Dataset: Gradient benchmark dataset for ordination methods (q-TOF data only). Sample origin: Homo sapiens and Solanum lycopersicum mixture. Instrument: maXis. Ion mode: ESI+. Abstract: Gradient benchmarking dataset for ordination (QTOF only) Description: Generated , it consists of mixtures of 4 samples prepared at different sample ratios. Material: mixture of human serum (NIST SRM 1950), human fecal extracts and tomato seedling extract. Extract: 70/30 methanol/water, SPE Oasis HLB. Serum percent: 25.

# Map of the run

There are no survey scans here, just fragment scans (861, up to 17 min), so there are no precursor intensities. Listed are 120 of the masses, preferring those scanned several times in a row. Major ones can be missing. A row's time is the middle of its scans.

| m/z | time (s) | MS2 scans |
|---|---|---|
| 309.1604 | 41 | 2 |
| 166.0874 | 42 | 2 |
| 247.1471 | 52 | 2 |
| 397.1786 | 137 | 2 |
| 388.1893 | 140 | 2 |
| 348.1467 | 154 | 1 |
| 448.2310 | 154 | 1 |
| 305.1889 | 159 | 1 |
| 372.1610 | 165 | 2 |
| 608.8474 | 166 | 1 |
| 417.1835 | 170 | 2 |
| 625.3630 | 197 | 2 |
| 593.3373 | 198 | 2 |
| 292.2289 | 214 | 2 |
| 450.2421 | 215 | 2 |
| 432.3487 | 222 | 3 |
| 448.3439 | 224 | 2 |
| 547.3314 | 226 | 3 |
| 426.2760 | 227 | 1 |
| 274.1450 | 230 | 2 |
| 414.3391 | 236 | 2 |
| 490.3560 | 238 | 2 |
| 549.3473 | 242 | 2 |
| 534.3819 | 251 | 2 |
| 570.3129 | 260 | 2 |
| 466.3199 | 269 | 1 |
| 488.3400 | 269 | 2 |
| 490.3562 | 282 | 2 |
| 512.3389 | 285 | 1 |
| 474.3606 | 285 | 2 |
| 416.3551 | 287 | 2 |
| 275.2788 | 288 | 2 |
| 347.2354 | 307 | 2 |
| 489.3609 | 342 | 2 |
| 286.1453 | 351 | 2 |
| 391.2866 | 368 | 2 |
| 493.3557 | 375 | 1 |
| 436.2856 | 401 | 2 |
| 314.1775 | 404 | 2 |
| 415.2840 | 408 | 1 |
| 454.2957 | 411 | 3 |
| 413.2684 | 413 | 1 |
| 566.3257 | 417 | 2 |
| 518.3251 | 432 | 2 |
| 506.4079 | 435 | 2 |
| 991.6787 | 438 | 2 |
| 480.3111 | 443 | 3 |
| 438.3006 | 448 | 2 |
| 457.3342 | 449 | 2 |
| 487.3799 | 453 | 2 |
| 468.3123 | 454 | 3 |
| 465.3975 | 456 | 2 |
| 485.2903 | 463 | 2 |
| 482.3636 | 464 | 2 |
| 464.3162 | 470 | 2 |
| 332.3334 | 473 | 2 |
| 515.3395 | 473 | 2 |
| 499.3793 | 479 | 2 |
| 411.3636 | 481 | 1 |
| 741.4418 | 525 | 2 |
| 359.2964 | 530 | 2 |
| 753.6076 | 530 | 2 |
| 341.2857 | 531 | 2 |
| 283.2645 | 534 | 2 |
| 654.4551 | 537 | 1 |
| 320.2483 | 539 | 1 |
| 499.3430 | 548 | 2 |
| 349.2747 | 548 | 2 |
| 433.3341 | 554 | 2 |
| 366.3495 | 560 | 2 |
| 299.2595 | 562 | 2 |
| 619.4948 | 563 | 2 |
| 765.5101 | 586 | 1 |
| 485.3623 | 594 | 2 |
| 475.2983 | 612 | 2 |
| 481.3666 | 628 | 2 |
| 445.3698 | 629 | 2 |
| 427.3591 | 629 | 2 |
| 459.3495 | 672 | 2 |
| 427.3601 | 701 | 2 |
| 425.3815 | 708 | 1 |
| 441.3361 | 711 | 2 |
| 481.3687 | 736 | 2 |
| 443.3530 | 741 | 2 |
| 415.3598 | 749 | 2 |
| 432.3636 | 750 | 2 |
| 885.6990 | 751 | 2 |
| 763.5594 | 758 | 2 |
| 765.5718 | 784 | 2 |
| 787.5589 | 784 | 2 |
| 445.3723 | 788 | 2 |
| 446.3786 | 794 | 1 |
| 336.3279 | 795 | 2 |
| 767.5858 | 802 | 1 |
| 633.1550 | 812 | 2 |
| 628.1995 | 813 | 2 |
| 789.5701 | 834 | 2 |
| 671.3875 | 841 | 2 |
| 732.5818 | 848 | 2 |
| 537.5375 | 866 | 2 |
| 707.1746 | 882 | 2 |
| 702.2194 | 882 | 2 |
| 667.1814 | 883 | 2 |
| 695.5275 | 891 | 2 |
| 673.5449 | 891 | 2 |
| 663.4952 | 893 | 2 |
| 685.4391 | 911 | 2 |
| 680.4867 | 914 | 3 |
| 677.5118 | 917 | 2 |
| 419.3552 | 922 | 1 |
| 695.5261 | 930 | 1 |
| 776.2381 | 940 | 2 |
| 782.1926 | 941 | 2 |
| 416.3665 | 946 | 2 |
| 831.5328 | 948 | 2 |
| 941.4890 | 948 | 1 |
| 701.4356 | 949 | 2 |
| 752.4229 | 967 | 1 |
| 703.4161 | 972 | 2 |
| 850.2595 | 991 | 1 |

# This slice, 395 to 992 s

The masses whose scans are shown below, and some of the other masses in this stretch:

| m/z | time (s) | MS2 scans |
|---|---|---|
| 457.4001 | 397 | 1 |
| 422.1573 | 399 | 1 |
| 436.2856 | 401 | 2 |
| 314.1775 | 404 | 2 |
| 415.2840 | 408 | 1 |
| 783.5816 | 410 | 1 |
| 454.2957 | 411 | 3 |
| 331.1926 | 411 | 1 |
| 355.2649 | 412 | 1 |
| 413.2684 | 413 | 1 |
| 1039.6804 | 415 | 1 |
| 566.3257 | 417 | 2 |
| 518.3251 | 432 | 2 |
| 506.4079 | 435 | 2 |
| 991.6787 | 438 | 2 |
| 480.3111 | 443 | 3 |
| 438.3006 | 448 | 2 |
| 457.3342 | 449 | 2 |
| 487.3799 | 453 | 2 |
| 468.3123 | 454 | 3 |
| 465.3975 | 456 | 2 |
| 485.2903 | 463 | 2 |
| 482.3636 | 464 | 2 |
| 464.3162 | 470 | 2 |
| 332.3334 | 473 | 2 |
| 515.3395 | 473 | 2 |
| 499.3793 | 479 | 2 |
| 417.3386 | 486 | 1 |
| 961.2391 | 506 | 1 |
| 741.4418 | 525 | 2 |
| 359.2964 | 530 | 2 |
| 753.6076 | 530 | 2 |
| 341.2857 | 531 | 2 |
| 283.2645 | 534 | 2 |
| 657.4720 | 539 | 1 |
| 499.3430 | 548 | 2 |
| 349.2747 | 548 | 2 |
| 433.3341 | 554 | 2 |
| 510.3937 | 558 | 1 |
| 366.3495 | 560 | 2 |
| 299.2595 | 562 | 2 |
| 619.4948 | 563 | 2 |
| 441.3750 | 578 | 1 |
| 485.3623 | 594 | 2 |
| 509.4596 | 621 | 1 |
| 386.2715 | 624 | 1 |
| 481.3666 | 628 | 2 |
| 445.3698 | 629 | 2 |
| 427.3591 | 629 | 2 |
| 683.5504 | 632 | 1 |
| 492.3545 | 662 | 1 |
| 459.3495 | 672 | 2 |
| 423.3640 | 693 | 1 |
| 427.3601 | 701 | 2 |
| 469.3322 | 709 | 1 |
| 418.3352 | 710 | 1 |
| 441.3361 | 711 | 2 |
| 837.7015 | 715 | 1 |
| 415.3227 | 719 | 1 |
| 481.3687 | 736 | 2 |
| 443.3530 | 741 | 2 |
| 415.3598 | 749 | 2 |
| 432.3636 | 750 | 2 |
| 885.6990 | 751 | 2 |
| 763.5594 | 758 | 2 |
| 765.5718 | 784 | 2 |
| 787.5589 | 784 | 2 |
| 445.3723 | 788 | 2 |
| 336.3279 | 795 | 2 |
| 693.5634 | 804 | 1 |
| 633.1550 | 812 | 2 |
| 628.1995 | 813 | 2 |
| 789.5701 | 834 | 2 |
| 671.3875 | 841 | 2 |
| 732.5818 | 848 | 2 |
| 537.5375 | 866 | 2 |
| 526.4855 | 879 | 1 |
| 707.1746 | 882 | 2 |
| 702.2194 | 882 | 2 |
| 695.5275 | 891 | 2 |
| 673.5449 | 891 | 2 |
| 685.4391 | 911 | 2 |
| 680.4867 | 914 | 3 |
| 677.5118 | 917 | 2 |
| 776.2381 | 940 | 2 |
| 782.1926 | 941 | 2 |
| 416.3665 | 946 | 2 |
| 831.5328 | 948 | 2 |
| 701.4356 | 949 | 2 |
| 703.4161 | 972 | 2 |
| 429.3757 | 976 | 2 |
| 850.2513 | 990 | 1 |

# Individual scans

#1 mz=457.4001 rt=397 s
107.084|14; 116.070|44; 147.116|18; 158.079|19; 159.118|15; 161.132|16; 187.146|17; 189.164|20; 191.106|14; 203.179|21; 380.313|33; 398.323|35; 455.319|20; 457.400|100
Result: Losses from the precursor: C3H9N to 398.323. Low-mass fragments fit 161.132 C12H17+, 147.116 C11H15+, 116.070 C5H10NO2+.

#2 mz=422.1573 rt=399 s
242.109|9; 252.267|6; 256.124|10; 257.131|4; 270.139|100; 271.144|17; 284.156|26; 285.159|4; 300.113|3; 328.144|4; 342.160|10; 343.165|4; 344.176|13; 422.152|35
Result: Tentatively CC(C)c1nc(N(C)S(C)(=O)=O)nc(-c2ccc(F)cc2)c1C=CC1OCCO1 or a related isomer (C20H24FN3O4S, [M+H]+). Confidence 0.52.
Peaks:
- m/z 256.124 C15H15FN3+
- m/z 270.139 C16H17FN3+
- m/z 284.156 C17H19FN3+
- m/z 328.144 C18H19FN3O2+ (C2H6O2S lost)
- m/z 342.160 C19H21FN3O2+ (CH4O2S lost)
- m/z 344.176 C19H23FN3O2+ (CH2O2S lost)
- m/z 422.152 C20H25FN3O4S+ precursor

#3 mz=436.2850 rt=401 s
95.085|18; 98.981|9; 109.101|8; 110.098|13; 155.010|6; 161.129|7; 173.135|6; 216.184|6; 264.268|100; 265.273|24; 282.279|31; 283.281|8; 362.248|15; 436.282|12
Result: Ion C21H43NO6P+, likely [M+H]+ of C21H42NO6P; structure open. This scan alone may not settle the call. Confidence 0.71.
Peaks:
- m/z 95.085 C7H11+
- m/z 109.101 C8H13+
- m/z 155.010 C3H8O5P+
- m/z 264.268 C18H34N+
- m/z 282.279 C18H36NO+
- m/z 436.282 C21H43NO6P+ precursor

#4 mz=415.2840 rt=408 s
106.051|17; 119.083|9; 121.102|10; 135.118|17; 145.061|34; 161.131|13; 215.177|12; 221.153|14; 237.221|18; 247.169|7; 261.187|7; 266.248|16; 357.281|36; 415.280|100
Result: The ion is C24H40NaO4+. This scan alone may not settle the call.

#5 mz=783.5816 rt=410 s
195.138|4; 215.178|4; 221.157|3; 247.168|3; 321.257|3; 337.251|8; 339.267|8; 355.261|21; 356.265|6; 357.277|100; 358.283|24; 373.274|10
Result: Tentatively CC(CCC(=O)O)C1CCC2C3C(O)CC4CC(OC(=O)CCC(C)C5CCC6C7C(O)CC8CC(O)CCC8(C)C7CC(O)C56C)CCC4(C)C3CCC12C or a related isomer (C48H78O8, [M+H]+). Confidence 0.52.
Ranked candidates for C48H78O8 [M+H]+:
- CC(CCC(=O)O)C1CCC2C3C(O)CC4CC(OC(=O)CCC(C)C5CCC6C7C(O)CC8CC(O)CCC8(C)C7CC(O)C56C)CCC4(C)C3CCC12C, p=26%
- CC(CCC(=O)OC1CCC2(C)C(C1)CC(O)C1C2CC(O)C2(C)C(C(C)CCC(=O)O)CCC12)C1CCC2C3CCC4CC(O)CCC4(C)C3CC(O)C12C, p=10%
- CC(CCC(=O)OC1CCC2(C)C(C1)CC(O)C1C2CC(O)C2(C)C(C(C)CCC(=O)O)CCC12)C1CCC2C3C(O)CC4CC(O)CCC4(C)C3CCC12C, p=7%
- other, p=57%
Peaks:
- m/z 337.251 C24H33O+
- m/z 339.267 C24H35O+
- m/z 355.261 C24H35O2+
- m/z 357.277 C24H37O2+
- m/z 373.274 C24H37O3+

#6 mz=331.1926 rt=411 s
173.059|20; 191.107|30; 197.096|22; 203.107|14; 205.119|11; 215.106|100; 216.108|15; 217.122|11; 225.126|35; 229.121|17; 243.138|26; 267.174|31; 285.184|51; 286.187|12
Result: Tentatively CC(C)c1cc(O)c2c(c1O)C1CC3C(C)(C)CCCC23C(=O)O1 or a related isomer (C20H26O4, [M+H]+). Confidence 0.51.
Peaks:
- m/z 173.059 C11H9O2+
- m/z 191.107 C12H15O2+
- m/z 197.096 C14H13O+
- m/z 203.107 C13H15O2+
- m/z 215.106 C14H15O2+
- m/z 217.122 C14H17O2+
- m/z 225.126 C16H17O+
- m/z 229.121 C15H17O2+
- m/z 243.138 C16H19O2+ (C4H8O2 lost)
- m/z 267.174 C19H23O+ (CH2O2 + H2O lost)
- m/z 285.184 C19H25O2+ (CH2O2 lost)

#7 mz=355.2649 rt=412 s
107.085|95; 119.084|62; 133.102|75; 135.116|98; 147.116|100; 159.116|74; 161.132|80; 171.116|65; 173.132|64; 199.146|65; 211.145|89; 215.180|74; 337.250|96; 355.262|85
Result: Ion C24H35O2+, likely [M+H-2H2O]+ of C24H38O4; structure open. Confidence 0.72.
Ranked candidates for C24H38O4 [M+H-2H2O]+:
- 12-Ketolithocholic acid, CC(CCC(=O)O)C1CCC2C3CCC4CC(O)CCC4(C)C3CC(=O)C12C, p=24%
- other, p=76%
Peaks:
- m/z 107.085 C8H11+
- m/z 133.102 C10H13+
- m/z 135.116 C10H15+
- m/z 147.116 C11H15+
- m/z 159.116 C12H15+
- m/z 161.132 C12H17+
- m/z 171.116 C13H15+
- m/z 173.132 C13H17+
- m/z 215.180 C16H23+
- m/z 355.262 C24H35O2+ precursor

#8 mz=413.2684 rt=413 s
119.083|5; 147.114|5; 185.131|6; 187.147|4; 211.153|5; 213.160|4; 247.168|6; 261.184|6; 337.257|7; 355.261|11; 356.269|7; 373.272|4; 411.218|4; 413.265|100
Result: Appears at about the same time as scan 7, and together they fit one molecule, C24H38O4, as [M+H-2H2O]+ there and [M+Na]+ here. So this ion is probably C24H38NaO4+.
Peaks:
- m/z 185.131 C14H17+
- m/z 187.147 C14H19+
- m/z 247.168 C16H23O2+
- m/z 261.184 C17H25O2+
- m/z 413.265 C24H38NaO4+ precursor

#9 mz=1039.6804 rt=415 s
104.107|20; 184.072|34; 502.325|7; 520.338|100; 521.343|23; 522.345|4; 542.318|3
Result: Best ion formula, uncertain: C52H101N2O14P2+. Much of the strong signal is not assigned to this ion.

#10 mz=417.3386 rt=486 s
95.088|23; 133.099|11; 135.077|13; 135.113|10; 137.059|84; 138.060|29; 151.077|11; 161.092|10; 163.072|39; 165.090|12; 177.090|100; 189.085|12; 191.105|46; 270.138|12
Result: The ion is C27H45O3+. Confidence 0.96.
Peaks:
- m/z 137.059 C8H9O2+
- m/z 165.090 C10H13O2+
- m/z 177.090 C11H13O2+
- m/z 191.105 C12H15O2+

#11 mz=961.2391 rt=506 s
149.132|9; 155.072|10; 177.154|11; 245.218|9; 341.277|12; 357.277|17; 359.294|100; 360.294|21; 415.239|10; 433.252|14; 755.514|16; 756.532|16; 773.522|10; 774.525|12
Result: Low-mass fragments fit 149.132 C11H17+.

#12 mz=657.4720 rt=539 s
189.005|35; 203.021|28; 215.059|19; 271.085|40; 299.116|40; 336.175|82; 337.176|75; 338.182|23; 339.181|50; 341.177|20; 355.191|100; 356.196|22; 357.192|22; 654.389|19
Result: Ranked ion formulas (unconfirmed): C35H65N2O9+ 0.13.

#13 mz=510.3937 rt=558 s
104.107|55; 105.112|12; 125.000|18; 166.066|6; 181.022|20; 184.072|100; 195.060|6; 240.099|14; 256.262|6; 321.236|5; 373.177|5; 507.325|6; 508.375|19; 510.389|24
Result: [M+H]+ of C26H56NO6P. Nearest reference: LPC O-18:0; the fit is partial.
Peaks:
- m/z 104.107 C5H14NO+
- m/z 125.000 C2H6O4P+
- m/z 184.072 C5H15NO4P+
- m/z 240.099 C8H19NO5P+
- m/z 510.389 C26H57NO6P+ precursor

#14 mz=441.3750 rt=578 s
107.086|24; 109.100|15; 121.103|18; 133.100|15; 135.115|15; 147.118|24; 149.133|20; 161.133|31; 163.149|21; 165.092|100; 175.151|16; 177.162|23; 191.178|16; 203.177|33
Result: The ion is C30H49O2+. Confidence 0.99.
Peaks:
- m/z 107.086 C8H11+
- m/z 109.100 C8H13+
- m/z 133.100 C10H13+
- m/z 149.133 C11H17+
- m/z 161.133 C12H17+
- m/z 165.092 C10H13O2+

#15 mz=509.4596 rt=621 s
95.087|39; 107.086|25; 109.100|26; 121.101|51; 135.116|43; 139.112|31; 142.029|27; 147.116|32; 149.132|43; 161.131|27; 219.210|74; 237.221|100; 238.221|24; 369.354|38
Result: The ion is C32H61O4+. Confidence 0.98.
Peaks:
- m/z 107.086 C8H11+
- m/z 109.100 C8H13+
- m/z 121.101 C9H13+
- m/z 135.116 C10H15+
- m/z 139.112 C9H15O+
- m/z 147.116 C11H15+
- m/z 149.132 C11H17+
- m/z 161.131 C12H17+
- m/z 219.210 C16H27+
- m/z 237.221 C16H29O+

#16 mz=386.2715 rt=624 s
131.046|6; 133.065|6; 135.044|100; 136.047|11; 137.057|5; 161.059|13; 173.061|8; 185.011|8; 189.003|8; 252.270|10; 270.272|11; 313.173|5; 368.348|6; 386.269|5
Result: The ion is C24H36NO3+. Confidence 0.93. Likely class: Benzodioxoles.
Peaks:
- m/z 133.065 C9H9O+
- m/z 135.044 C8H7O2+
- m/z 161.059 C10H9O2+
- m/z 386.269 C24H36NO3+ precursor

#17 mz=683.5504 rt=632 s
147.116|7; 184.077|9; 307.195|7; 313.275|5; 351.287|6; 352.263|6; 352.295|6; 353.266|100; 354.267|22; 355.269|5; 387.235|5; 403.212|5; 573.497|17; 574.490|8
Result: The ion is C38H76NaO8+. Confidence 0.95.
Peaks:
- m/z 147.116 C11H15+
- m/z 387.235 C18H36NaO7+

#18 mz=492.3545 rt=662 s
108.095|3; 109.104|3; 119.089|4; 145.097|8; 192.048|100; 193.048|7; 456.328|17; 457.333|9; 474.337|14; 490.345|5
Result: Losses from the precursor: 2 H2O to 456.328. Low-mass fragments fit 145.097 C6H13N2O2+.

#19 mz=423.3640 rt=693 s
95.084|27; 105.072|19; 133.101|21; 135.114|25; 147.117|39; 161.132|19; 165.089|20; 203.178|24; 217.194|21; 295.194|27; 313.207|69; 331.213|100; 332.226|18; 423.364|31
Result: Low-mass fragments fit 161.132 C12H17+, 147.117 C11H15+, 133.101 C10H13+.

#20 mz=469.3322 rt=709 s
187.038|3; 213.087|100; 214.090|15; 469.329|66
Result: The ion is C28H46NaO4+. Another ion of the same compound would help confirm this. Confidence 0.91.
Peaks:
- m/z 213.087 C12H14NaO2+
- m/z 469.329 C28H46NaO4+ precursor

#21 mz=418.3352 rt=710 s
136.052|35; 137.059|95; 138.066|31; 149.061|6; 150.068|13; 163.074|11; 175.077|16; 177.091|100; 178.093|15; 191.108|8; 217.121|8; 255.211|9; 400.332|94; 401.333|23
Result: Low-mass fragments fit 138.066 C6H8N3O+.

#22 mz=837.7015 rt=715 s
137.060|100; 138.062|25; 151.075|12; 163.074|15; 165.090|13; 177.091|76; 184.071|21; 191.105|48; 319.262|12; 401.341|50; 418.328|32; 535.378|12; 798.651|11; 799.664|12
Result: Best ion formula, uncertain: C54H93O6+. Another ion of the same compound would help confirm this. Confidence 0.75.
Peaks:
- m/z 137.060 C8H9O2+
- m/z 151.075 C9H11O2+
- m/z 165.090 C10H13O2+
- m/z 177.091 C11H13O2+
- m/z 191.105 C12H15O2+
- m/z 319.262 C21H35O2+
- m/z 401.341 C27H45O2+

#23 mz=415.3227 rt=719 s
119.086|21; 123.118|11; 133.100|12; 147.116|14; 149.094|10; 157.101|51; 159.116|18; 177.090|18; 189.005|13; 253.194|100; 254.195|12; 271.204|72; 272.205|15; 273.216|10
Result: Level 3: C27H42O3 | [M+H]+ | diosgenin or isomer | CC1CCC2(OC1)OC1CC3C4CC=C5CC(O)CCC5(C)C4CCC3(C)C1C2C.
Peaks:
- m/z 119.086 C9H11+
- m/z 133.100 C10H13+
- m/z 147.116 C11H15+
- m/z 157.101 C12H13+
- m/z 159.116 C12H15+
- m/z 253.194 C19H25+
- m/z 271.204 C19H27O+

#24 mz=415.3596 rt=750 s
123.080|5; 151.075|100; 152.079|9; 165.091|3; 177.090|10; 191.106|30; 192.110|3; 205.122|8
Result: Best ion formula, uncertain: C28H47O2+. Confidence 0.87.
Peaks:
- m/z 123.080 C8H11O+
- m/z 151.075 C9H11O2+
- m/z 177.090 C11H13O2+
- m/z 191.106 C12H15O2+
- m/z 205.122 C13H17O2+

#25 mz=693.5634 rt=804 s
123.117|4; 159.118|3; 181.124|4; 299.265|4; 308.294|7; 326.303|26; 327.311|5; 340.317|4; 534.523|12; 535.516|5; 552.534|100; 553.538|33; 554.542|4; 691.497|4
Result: [M+H]+ of PE-Cer 35:0;O3, C37H77N2O7P. Confidence 0.90.
Peaks:
- m/z 308.294 C20H38NO+
- m/z 534.523 C35H68NO2+
- m/z 535.516 C34H67N2O2+
- m/z 552.534 C35H70NO3+

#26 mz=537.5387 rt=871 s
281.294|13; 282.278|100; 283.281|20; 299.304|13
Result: Ion C34H69N2O2+, likely [M+H]+ of C34H68N2O2; structure open. Confidence 1.00.
Ranked candidates for C34H68N2O2 [M+H]+:
- N-[2-(hexadecanoylamino)ethyl]hexadecanamide, CCCCCCCCCCCCCCCC(=O)NCCNC(=O)CCCCCCCCCCCCCCC, p=60%
- other, p=40%
Peaks:
- m/z 281.294 C18H37N2+
- m/z 282.278 C18H36NO+
- m/z 299.304 C18H39N2O+

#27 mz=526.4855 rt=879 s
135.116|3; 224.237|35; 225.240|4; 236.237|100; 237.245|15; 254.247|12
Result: The ion is C32H64NO4+. Confidence 1.00.
Peaks:
- m/z 224.237 C15H30N+
- m/z 236.237 C16H30N+
- m/z 254.247 C16H32NO+

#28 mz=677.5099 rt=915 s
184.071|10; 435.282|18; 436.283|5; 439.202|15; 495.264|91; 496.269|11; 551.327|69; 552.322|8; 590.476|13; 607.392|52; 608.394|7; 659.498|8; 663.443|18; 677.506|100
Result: Best ion formula, uncertain: C37H70N2NaO7+. Another ion of the same compound would help confirm this. Much of the strong signal is not assigned to this ion.

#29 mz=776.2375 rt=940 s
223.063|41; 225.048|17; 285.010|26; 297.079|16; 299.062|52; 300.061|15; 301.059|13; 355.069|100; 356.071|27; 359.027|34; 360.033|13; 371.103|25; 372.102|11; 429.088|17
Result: Reads as siloxane background ion. Confidence 0.95.

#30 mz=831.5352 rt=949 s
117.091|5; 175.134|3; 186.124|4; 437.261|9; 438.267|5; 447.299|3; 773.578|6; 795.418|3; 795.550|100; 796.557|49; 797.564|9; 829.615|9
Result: Losses from the precursor: HCl to 795.550. Low-mass fragments fit 117.091 C6H13O2+.

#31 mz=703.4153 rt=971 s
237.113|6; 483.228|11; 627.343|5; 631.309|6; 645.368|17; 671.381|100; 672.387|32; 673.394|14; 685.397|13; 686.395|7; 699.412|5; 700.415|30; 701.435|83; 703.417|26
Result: Losses from the precursor: H2O to 685.397, CH4O to 671.381.

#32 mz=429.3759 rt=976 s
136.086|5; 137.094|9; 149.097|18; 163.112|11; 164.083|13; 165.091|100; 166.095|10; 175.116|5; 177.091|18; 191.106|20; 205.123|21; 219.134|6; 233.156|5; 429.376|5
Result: The ion is C29H49O2+. This scan alone may not settle the call. Confidence 0.94.
Peaks:
- m/z 149.097 C10H13O+
- m/z 163.112 C11H15O+
- m/z 164.083 C10H12O2+•
- m/z 165.091 C10H13O2+
- m/z 177.091 C11H13O2+
- m/z 191.106 C12H15O2+
- m/z 429.376 C29H49O2+ precursor

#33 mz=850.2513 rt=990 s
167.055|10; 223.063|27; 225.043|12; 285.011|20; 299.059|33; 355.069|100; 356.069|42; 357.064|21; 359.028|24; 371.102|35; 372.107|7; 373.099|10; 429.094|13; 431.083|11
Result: Reads as siloxane background ion. Confidence 0.95.

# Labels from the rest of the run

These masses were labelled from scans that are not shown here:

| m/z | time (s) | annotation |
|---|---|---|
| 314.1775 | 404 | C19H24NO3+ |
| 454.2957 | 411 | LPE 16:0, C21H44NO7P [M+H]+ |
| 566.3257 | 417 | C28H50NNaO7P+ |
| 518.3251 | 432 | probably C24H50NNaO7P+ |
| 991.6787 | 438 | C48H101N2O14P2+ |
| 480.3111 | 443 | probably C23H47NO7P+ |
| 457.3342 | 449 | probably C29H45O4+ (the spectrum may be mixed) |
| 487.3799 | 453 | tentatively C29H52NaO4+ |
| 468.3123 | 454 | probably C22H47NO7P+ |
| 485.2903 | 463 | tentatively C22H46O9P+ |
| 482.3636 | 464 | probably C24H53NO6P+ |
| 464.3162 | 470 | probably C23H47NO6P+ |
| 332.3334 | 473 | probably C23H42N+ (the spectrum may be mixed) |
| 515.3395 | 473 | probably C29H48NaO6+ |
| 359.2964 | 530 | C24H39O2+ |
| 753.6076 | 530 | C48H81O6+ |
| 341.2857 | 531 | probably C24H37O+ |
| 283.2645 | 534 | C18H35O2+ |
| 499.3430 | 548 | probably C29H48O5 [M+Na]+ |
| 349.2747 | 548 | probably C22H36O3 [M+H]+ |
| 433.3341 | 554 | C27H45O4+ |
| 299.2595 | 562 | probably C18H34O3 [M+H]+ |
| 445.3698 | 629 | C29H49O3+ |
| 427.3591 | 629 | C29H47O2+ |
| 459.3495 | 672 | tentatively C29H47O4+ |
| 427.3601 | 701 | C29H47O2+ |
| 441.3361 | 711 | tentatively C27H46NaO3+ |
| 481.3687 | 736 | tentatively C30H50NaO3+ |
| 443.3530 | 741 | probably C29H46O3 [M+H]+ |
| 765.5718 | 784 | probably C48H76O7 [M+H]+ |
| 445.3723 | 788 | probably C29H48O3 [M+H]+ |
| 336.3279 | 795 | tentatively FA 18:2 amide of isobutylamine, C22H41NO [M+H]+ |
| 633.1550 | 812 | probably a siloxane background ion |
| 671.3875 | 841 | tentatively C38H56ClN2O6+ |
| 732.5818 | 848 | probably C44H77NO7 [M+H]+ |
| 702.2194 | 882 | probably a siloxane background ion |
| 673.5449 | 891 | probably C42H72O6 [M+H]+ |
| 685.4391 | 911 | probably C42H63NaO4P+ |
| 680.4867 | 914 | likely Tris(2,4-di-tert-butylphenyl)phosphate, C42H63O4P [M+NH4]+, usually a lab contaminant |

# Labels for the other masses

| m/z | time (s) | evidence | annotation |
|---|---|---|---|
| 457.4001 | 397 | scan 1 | unassigned |
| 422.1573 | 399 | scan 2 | tentatively CC(C)c1nc(N(C)S(C)(=O)=O)nc(-c2ccc(F)cc2)c1C=CC1OCCO1 or an isomer, C20H24FN3O4S [M+H]+ |
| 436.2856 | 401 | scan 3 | probably C21H42NO6P [M+H]+ |
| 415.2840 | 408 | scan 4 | probably C24H40NaO4+ |
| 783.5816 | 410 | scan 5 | tentatively CC(CCC(=O)O)C1CCC2C3C(O)CC4CC(OC(=O)CCC(C)C5CCC6C7C(O)CC8CC(O)CCC8(C)C7CC(O)C56C)CCC4(C)C3CCC12C or an isomer, C48H78O8 [M+H]+ |
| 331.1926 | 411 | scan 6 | tentatively CC(C)c1cc(O)c2c(c1O)C1CC3C(C)(C)CCCC23C(=O)O1 or an isomer, C20H26O4 [M+H]+ |
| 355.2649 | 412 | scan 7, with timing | probably [M+H-2H2O]+ of the molecule that gives 413.2684 (C24H38O4) |
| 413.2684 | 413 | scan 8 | probably C24H38O4 [M+Na]+ |
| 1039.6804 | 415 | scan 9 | tentatively C52H101N2O14P2+ (the spectrum may be mixed) |
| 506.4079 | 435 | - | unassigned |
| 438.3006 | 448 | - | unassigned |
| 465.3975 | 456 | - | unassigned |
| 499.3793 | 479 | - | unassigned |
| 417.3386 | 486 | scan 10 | C27H45O3+ |
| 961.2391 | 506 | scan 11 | unassigned |
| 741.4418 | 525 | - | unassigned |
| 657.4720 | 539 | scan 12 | unassigned |
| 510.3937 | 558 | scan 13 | tentatively LPC O-18:0 or an isomer, C26H56NO6P [M+H]+ |
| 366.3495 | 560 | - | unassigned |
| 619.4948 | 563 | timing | probably [2M+Na]+ of the molecule that gives 299.2595 (C18H34O3) |
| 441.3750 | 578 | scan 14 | C30H49O2+ |
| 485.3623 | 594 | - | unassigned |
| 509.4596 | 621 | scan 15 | C32H61O4+ |
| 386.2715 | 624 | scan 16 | C24H36NO3+ |
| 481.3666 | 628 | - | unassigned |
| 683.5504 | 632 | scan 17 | C38H76NaO8+ |
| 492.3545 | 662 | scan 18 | unassigned |
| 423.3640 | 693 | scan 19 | unassigned |
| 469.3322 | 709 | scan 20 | probably C28H46NaO4+ |
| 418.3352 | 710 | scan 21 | unassigned |
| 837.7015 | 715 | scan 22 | tentatively C54H93O6+ |
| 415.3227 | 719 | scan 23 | tentatively diosgenin or an isomer, C27H42O3 [M+H]+ |
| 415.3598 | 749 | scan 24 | tentatively C28H47O2+ |
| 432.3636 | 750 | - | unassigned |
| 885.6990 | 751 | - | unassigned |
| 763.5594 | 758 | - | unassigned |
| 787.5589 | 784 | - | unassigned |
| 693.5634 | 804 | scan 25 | PE-Cer 35:0;O3, C37H77N2O7P [M+H]+ |
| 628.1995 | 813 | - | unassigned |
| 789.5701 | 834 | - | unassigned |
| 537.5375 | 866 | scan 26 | probably C34H68N2O2 [M+H]+ |
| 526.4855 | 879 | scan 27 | C32H64NO4+ |
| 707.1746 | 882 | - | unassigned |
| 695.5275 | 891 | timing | probably [M+Na]+ of the molecule that gives 673.5449 (C42H72O6) |
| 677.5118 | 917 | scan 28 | tentatively C37H70N2NaO7+ (the spectrum may be mixed) |
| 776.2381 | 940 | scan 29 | probably a siloxane background ion |
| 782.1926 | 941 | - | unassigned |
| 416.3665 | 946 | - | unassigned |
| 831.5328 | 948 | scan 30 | unassigned |
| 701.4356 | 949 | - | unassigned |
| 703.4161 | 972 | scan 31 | unassigned |
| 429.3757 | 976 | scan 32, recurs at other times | probably C29H49O2+ (perhaps background, or a peak's tail) |
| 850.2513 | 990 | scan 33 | probably a siloxane background ion |

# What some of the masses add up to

- At 413 s, 2 masses probably come from one molecule, C24H38O4: 413.2684 [M+Na]+ and 355.2649 [M+H-2H2O]+.
- At 562 s, 2 masses probably come from one molecule, C18H34O3: 299.2595 [M+H]+ and 619.4948 [2M+Na]+.
- At 891 s, 2 masses probably come from one molecule, C42H72O6: 673.5449 [M+H]+ and 695.5275 [M+Na]+.